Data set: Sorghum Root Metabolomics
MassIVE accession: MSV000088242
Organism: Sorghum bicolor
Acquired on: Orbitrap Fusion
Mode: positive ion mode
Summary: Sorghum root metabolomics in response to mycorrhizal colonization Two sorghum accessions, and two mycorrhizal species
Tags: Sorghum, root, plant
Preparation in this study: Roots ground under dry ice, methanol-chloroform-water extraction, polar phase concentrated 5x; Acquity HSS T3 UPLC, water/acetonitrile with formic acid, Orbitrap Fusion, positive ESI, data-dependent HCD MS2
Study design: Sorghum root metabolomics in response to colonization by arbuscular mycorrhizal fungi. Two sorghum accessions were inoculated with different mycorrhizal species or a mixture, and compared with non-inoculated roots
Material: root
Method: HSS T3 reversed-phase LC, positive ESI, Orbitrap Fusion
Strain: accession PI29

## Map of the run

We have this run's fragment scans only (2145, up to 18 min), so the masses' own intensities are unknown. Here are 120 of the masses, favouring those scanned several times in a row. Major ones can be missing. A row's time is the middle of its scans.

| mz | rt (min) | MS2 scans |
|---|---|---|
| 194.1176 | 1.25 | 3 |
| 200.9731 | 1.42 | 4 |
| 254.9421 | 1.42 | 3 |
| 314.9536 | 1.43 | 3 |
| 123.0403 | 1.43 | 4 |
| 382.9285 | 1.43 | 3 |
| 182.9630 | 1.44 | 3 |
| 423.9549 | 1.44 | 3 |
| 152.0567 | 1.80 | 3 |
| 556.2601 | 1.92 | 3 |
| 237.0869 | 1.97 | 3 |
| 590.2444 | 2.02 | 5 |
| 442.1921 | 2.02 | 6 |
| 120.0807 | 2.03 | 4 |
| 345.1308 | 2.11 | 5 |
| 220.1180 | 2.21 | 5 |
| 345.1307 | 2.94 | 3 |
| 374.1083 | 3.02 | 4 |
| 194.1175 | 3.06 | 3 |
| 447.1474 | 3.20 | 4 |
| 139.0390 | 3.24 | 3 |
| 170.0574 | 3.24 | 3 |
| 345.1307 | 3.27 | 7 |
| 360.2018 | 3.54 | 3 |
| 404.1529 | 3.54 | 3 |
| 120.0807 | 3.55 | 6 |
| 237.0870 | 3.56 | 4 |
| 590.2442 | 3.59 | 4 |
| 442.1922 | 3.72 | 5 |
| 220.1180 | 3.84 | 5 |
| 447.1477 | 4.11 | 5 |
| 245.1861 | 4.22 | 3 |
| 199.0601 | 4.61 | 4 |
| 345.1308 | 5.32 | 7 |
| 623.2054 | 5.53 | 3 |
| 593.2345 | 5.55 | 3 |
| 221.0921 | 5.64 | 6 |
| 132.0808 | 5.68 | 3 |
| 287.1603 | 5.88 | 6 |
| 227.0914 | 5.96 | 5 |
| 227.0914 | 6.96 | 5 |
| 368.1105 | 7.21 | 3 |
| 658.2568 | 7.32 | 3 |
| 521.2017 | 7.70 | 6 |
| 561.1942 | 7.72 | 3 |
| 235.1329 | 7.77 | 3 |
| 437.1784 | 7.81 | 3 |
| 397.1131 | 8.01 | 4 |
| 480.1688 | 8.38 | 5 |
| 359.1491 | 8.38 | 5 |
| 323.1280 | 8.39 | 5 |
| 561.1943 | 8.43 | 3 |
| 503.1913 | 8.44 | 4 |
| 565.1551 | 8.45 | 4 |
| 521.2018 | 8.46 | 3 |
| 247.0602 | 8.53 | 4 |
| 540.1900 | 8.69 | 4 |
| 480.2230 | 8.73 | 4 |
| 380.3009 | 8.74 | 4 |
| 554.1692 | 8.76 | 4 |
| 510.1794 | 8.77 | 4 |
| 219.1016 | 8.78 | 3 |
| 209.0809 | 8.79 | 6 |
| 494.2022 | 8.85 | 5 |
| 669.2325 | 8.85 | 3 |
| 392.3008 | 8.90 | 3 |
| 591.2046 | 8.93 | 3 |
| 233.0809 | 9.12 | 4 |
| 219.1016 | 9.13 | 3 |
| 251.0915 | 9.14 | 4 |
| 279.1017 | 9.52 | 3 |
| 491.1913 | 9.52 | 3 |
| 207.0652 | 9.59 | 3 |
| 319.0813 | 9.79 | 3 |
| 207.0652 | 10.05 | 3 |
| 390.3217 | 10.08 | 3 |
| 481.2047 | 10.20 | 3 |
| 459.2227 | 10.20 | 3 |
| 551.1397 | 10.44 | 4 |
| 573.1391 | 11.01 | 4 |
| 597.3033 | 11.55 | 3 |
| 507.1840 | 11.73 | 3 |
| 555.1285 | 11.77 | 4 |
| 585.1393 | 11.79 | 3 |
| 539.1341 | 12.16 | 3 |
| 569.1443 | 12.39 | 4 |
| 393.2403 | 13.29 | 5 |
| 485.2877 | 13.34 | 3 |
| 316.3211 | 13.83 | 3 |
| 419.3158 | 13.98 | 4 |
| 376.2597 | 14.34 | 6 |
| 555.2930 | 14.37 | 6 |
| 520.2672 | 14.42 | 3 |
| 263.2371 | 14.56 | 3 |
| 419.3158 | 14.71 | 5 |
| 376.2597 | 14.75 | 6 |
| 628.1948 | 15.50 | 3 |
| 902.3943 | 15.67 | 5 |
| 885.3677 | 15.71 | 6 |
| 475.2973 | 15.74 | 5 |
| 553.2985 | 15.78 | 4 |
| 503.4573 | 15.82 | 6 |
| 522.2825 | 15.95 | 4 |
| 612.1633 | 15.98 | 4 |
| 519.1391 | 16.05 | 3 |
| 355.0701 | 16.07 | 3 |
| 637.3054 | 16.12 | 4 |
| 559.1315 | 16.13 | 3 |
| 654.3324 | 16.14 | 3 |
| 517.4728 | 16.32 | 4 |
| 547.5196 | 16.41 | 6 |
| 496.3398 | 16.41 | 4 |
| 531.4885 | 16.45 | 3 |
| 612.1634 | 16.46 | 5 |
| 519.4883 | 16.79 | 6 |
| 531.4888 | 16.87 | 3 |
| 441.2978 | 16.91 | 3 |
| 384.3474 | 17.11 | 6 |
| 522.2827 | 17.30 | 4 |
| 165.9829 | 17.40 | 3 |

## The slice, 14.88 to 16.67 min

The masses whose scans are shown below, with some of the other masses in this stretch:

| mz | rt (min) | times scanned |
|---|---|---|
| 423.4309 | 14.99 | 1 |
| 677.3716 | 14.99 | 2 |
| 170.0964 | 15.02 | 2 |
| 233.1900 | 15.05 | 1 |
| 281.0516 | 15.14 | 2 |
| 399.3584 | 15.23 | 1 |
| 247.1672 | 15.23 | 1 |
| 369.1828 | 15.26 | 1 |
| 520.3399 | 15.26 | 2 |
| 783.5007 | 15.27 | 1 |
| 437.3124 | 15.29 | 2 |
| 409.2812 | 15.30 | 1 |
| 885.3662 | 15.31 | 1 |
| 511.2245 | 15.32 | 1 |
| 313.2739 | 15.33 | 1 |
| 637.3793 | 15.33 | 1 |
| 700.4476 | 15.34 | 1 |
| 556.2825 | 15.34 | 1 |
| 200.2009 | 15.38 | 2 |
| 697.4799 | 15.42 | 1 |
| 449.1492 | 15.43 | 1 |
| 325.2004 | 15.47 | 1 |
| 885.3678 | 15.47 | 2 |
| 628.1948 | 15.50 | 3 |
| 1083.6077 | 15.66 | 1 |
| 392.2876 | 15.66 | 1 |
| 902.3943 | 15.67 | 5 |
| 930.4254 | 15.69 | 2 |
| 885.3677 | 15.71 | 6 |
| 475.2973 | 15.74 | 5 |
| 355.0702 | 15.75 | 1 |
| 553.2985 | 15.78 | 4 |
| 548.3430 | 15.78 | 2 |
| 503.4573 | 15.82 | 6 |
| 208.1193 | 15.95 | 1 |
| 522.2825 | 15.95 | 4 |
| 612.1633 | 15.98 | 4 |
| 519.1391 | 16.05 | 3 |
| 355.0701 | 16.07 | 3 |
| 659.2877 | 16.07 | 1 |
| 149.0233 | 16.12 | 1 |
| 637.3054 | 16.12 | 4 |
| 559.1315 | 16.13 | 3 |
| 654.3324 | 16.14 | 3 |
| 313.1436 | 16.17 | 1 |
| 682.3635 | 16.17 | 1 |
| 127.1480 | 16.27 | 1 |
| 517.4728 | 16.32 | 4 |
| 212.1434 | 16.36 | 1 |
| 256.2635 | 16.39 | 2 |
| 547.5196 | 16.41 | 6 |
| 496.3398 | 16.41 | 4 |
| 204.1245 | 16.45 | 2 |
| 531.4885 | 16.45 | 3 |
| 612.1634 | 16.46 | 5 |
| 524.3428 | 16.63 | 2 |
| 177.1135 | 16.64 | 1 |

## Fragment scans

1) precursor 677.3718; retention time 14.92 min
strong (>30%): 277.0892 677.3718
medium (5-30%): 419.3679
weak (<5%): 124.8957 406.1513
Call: Best ion formula, uncertain: C31H58NaO14+.
Peak assignments: 277.0892 = C9H18NaO8+; 677.3718 = C31H58NaO14+ precursor

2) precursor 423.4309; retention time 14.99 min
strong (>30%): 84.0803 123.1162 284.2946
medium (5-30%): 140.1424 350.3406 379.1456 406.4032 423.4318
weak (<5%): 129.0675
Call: [M+H]+ of C27H54N2O; probably N-(2,2,6,6-tetramethylpiperidin-4-yl)octadecanamide, CCCCCCCCCCCCCCCCCC(=O)NC1CC(C)(C)NC(C)(C)C1 or a near isomer.
Peak assignments: 84.0803 = C5H10N+; 123.1162 = C9H15+; 140.1424 = C9H18N+; 284.2946 = C18H38NO+; 350.3406 = C23H44NO+ (loss of C4H11N); 406.4032 = C27H52NO+ (loss of NH3); 423.4318 = C27H55N2O+ precursor

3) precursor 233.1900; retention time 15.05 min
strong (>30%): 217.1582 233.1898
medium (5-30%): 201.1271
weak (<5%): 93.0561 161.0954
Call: Ion C16H25O+, likely [M+H]+ of C16H24O; structure open.
Peak assignments: 161.0954 = C11H13O+ (loss of C5H12); 217.1582 = C15H21O+ (loss of CH4); 233.1898 = C16H25O+ precursor

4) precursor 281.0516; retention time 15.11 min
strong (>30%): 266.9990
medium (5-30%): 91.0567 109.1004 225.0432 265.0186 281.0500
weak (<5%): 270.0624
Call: Likely siloxane background ion.

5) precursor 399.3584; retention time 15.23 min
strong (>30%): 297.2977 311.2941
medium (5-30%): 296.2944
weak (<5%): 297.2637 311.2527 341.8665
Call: Ion C23H47N2O3+, likely [M+H]+ of C23H46N2O3; structure open.
Peak assignments: 296.2944 = C19H38NO+; 311.2941 = C20H39O2+ (loss of C3H8N2O)
Candidates for C23H46N2O3 [M+H]+, with the chance of each: 0.30 pendecamaine, CCCCCCCCCCCCCCCC(=O)NCCC[N+](C)(C)CC(=O)[O-]; 0.70 not listed

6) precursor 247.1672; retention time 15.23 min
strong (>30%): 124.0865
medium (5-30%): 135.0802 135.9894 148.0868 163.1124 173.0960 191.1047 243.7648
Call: Composition C12H19N6+; not identified further. This scan alone may not settle the call.
Peak assignments: 124.0865 = C6H10N3+; 148.0868 = C8H10N3+ (loss of C4H9N3)

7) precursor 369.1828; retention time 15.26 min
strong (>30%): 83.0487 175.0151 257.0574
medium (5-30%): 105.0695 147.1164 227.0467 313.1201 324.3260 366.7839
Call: Best ion formula, uncertain: C19H30O5P+.
Peak assignments: 83.0487 = C5H7O+; 105.0695 = C8H9+; 147.1164 = C11H15+; 175.0151 = C6H8O4P+; 227.0467 = C10H12O4P+; 257.0574 = C11H14O5P+
Candidates for C19H29O5P [M+H]+, with the chance of each: 0.14 CC(C)(C)c1ccc(OP2(=O)OCC3(COC3)CO2)c(C(C)(C)C)c1 (in silico); 0.86 not listed

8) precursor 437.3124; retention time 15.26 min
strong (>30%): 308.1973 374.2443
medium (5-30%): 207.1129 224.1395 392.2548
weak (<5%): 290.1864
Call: Candidate ion formulas, none certain: C23H41N4O4+, score 0.23.

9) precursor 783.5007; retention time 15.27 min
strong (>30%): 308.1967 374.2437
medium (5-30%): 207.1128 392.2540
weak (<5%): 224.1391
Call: Best ion formula, uncertain: C42H67N6O8+. Another ion of the same compound would help confirm this.
Peak assignments: 207.1128 = C11H15N2O2+; 308.1967 = C16H26N3O3+; 392.2540 = C21H34N3O4+

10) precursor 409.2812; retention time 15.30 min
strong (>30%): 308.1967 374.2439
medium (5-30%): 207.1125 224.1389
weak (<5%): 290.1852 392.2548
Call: Best ion formula, uncertain: C21H37N4O4+.
Peak assignments: 207.1125 = C11H15N2O2+; 224.1389 = C11H18N3O2+; 308.1967 = C16H26N3O3+

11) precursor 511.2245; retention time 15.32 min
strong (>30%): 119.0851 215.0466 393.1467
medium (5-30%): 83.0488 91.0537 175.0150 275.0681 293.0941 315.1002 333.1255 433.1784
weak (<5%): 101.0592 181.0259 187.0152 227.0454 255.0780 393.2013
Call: Best ion formula, uncertain: C29H36O6P+.
Peak assignments: 83.0488 = C5H7O+; 91.0537 = C7H7+; 101.0592 = C5H9O2+; 119.0851 = C9H11+; 175.0150 = C6H8O4P+; 215.0466 = C9H12O4P+; 255.0780 = C12H16O4P+; 315.1002 = C21H15O3+; 393.1467 = C27H21O3+
Candidates for C29H35O6P [M+H]+, with the chance of each: 0.10 CC(C)(c1ccccc1)c1ccc(OP2(=O)OCC(CO)(CO)CO2)c(C(C)(C)c2ccccc2)c1 (in silico); 0.90 not listed

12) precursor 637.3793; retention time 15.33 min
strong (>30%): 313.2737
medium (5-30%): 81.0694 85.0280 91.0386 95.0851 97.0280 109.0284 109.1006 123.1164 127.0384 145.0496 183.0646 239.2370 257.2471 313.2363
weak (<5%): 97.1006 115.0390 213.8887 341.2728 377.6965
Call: Best ion formula, uncertain: C31H57O13+.
Peak assignments: 81.0694 = C6H9+; 85.0280 = C4H5O2+; 91.0386 = C3H7O3+; 95.0851 = C7H11+; 97.0280 = C5H5O2+; 97.1006 = C7H13+; 109.0284 = C6H5O2+; 109.1006 = C8H13+; 115.0390 = C5H7O3+; 123.1164 = C9H15+; 127.0384 = C6H7O3+; 145.0496 = C6H9O4+; 183.0646 = C9H11O4+; 239.2370 = C16H31O+; 257.2471 = C16H33O2+; 313.2363 = C18H33O4+; 313.2737 = C19H37O3+

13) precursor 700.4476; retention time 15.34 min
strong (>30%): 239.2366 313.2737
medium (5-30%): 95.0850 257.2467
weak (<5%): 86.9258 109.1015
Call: Best ion formula, uncertain: C33H66NO14+.
Peak assignments: 95.0850 = C7H11+; 109.1015 = C8H13+; 239.2366 = C16H31O+; 257.2467 = C16H33O2+; 313.2737 = C19H37O3+

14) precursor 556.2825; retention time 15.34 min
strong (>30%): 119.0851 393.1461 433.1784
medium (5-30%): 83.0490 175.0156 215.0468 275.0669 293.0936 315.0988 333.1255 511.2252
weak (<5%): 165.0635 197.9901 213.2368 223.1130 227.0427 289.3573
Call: By mass alone: 119.0851 C9H11+, 83.0490 C5H7O+.

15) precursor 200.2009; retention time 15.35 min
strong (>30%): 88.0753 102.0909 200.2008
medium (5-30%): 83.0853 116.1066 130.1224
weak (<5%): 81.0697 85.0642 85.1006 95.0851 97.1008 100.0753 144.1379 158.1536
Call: [M+H]+ of C12H25NO; probably Dodecanamide, CCCCCCCCCCCC(N)=O or a near isomer.
Peak assignments: 83.0853 = C6H11+; 88.0753 = C4H10NO+; 95.0851 = C7H11+; 102.0909 = C5H12NO+ (loss of C7H14); 116.1066 = C6H14NO+ (loss of C6H12); 130.1224 = C7H16NO+ (loss of C5H10); 200.2008 = C12H26NO+ precursor

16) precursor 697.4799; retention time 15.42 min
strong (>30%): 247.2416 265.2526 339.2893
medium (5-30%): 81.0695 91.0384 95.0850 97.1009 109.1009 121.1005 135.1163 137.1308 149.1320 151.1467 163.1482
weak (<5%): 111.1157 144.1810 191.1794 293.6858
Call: By mass alone: 149.1320 C11H17+, 135.1163 C10H15+, 121.1005 C9H13+, 109.1009 C8H13+, 97.1009 C7H13+, 95.0850 C7H11+, 91.0384 C3H7O3+, 81.0695 C6H9+.

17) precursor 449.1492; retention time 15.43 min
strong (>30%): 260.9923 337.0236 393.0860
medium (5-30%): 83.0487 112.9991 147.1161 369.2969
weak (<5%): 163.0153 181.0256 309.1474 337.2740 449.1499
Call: Ion C19H31O8P2+, likely [M+H]+ of C19H30O8P2; structure open.

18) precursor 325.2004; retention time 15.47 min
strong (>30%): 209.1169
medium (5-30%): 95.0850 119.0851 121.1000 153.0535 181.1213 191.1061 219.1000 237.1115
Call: Ion C18H29O5+, likely [M+H]+ of C18H28O5; structure open.
Peak assignments: 95.0850 = C7H11+; 119.0851 = C9H11+; 121.1000 = C9H13+; 153.0535 = C8H9O3+; 181.1213 = C11H17O2+; 191.1061 = C12H15O2+; 209.1169 = C12H17O3+; 237.1115 = C13H17O4+ (loss of C5H12O)

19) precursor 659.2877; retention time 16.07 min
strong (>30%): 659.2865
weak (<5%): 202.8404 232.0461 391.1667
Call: Tentatively CC(C)(C)c1ccc(OP2(=O)OCC3(CO2)COP(=O)(Oc2ccc(C(C)(C)C)cc2C(C)(C)C)OC3)c(C(C)(C)C)c1 (C33H50O8P2, [M+Na]+). Another ion of the same compound would help confirm this.
Peak assignments: 391.1667 = C21H28O5P+; 659.2865 = C33H50NaO8P2+ precursor

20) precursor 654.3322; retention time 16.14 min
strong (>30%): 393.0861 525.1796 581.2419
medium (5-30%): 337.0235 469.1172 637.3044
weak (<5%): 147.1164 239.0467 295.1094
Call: Comes out with scan 19, and the two masses fit one molecule, C33H50O8P2, as [M+Na]+ there and [M+NH4]+ here. [M+NH4]+ of C33H50O8P2, probably CC(C)(C)c1ccc(OP2(=O)OCC3(CO2)COP(=O)(Oc2ccc(C(C)(C)C)cc2C(C)(C)C)OC3)c(C(C)(C)C)c1.
Peak assignments: 239.0467 = C11H12O4P+; 337.0235 = C11H15O8P2+; 393.0861 = C15H23O8P2+; 469.1172 = C21H27O8P2+; 525.1796 = C25H35O8P2+; 581.2419 = C29H43O8P2+ (loss of C4H11N); 637.3044 = C33H51O8P2+ (loss of NH3)
Candidates for C33H50O8P2 [M+NH4]+, with the chance of each: 0.72 CC(C)(C)c1ccc(OP2(=O)OCC3(CO2)COP(=O)(Oc2ccc(C(C)(C)C)cc2C(C)(C)C)OC3)c(C(C)(C)C)c1; 0.28 not listed

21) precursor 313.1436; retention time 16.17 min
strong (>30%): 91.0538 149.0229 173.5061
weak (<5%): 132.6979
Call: [M+H]+ of C19H20O4; probably Benzyl butyl phthalate, CCCCOC(=O)c1ccccc1C(=O)OCc1ccccc1 or a near isomer. Class: Benzene and substituted derivatives.
Peak assignments: 91.0538 = C7H7+; 149.0229 = C8H5O3+

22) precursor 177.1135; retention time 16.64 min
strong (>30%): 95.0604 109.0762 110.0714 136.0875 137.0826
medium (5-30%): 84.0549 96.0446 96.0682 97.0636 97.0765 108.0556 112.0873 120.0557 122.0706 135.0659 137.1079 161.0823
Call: Best ion formula, uncertain: C9H13N4+.
Peak assignments: 84.0549 = C3H6N3+ (loss of C6H7N); 95.0604 = C5H7N2+ (loss of C4H6N2); 97.0765 = C5H9N2+ (loss of C4H4N2); 108.0556 = C5H6N3+ (loss of C4H7N); 109.0762 = C6H9N2+ (loss of C3H4N2); 110.0714 = C5H8N3+ (loss of C4H5N); 112.0873 = C5H10N3+ (loss of C4H3N); 120.0557 = C6H6N3+ (loss of C3H7N); 122.0706 = C6H8N3+ (loss of C3H5N); 135.0659 = C6H7N4+ (loss of C3H6); 137.0826 = C6H9N4+ (loss of C3H4); 137.1079 = C8H13N2+ (loss of CN2); 161.0823 = C8H9N4+ (loss of CH4)

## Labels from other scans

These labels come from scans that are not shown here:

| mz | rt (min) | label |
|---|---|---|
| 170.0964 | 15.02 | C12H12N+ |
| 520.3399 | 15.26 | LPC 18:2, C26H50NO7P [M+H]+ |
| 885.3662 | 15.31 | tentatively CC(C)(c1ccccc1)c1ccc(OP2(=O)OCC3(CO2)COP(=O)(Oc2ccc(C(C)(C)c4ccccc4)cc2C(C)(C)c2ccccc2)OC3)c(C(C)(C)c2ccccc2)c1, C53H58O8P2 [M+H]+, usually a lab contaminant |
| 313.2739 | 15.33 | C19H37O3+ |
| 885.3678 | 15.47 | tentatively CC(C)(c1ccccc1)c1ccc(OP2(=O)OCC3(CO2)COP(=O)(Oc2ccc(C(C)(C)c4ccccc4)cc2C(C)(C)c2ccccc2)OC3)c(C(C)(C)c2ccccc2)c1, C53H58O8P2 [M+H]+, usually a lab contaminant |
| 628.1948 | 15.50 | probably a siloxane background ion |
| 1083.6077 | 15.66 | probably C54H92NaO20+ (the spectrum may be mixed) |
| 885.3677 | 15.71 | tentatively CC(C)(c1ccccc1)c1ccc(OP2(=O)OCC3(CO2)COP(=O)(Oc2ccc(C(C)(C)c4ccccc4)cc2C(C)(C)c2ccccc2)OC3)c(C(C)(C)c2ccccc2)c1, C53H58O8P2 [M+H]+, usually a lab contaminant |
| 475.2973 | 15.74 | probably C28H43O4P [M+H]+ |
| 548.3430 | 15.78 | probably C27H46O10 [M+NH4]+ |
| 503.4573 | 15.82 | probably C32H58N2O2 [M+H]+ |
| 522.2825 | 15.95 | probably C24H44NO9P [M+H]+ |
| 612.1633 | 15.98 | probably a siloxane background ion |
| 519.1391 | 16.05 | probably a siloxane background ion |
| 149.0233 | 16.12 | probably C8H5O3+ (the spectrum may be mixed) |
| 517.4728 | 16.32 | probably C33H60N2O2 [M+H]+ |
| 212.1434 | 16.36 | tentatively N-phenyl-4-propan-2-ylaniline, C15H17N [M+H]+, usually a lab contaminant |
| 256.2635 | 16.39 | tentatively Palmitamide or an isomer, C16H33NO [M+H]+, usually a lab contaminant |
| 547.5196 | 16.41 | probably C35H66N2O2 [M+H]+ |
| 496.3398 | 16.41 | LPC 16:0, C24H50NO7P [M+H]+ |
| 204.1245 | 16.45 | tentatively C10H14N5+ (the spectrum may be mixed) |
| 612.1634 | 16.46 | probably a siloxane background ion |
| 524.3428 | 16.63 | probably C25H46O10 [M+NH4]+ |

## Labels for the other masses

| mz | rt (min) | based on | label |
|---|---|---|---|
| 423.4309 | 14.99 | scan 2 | likely N-(2,2,6,6-tetramethylpiperidin-4-yl)octadecanamide or an isomer, C27H54N2O [M+H]+, usually a lab contaminant |
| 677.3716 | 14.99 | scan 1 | tentatively C31H58NaO14+ |
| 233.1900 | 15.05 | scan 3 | probably C16H24O [M+H]+ |
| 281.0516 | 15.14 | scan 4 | probably a siloxane background ion |
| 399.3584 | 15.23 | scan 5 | probably C23H46N2O3 [M+H]+ |
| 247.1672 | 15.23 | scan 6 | probably C12H19N6+ |
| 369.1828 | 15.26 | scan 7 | tentatively C19H30O5P+ |
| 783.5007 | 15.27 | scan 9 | tentatively C42H67N6O8+ |
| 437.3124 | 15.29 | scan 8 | not assigned |
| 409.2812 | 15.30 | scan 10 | tentatively C21H37N4O4+ |
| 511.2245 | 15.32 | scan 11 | tentatively C29H36O6P+ |
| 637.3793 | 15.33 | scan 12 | tentatively C31H57O13+ |
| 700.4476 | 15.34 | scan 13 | tentatively C33H66NO14+ |
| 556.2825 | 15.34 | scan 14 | not assigned |
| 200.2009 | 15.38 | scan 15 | likely Dodecanamide or an isomer, C12H25NO [M+H]+, usually a lab contaminant |
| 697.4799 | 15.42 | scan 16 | not assigned |
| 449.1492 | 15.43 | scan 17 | probably C19H30O8P2 [M+H]+ |
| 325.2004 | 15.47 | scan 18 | probably C18H28O5 [M+H]+ |
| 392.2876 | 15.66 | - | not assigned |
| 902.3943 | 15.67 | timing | probably [M+NH4]+ of the molecule that gives 885.3677 (C53H58O8P2), usually a lab contaminant |
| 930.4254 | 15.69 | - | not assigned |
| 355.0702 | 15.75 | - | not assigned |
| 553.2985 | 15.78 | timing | probably [M+Na]+ of the molecule that gives 548.3430 (C27H46O10) |
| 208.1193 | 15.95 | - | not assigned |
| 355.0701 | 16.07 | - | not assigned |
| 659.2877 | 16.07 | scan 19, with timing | probably [M+Na]+ of the molecule that gives 654.3324 (C33H50O8P2), usually a lab contaminant |
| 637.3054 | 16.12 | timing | probably [M+H]+ of the molecule that gives 654.3324 (C33H50O8P2), usually a lab contaminant |
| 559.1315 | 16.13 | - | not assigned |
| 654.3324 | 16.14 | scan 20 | likely CC(C)(C)c1ccc(OP2(=O)OCC3(CO2)COP(=O)(Oc2ccc(C(C)(C)C)cc2C(C)(C)C)OC3)c(C(C)(C)C)c1, C33H50O8P2 [M+NH4]+, usually a lab contaminant |
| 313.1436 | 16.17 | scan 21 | likely Benzyl butyl phthalate or an isomer, C19H20O4 [M+H]+, usually a lab contaminant |
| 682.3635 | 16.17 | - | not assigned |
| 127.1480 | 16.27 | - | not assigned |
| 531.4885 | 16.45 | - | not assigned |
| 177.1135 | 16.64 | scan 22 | tentatively C9H13N4+ |

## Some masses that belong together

- At 15.71 min, 2 masses probably come from one molecule, tentatively CC(C)(c1ccccc1)c1ccc(OP2(=O)OCC3(CO2)COP(=O)(Oc2ccc(C(C)(C)c4ccccc4)cc2C(C)(C)c2ccccc2)OC3)c(C(C)(C)c2ccccc2)c1 (C53H58O8P2), usually a lab contaminant: 885.3677 [M+H]+ and 902.3943 [M+NH4]+.
- At 15.78 min, 2 masses probably come from one molecule, C27H46O10: 548.3430 [M+NH4]+ and 553.2985 [M+Na]+.
- At 16.14 min, 3 masses probably come from one molecule, likely CC(C)(C)c1ccc(OP2(=O)OCC3(CO2)COP(=O)(Oc2ccc(C(C)(C)C)cc2C(C)(C)C)OC3)c(C(C)(C)C)c1 (C33H50O8P2), usually a lab contaminant: 654.3324 [M+NH4]+, 637.3054 [M+H]+ and 659.2877 [M+Na]+.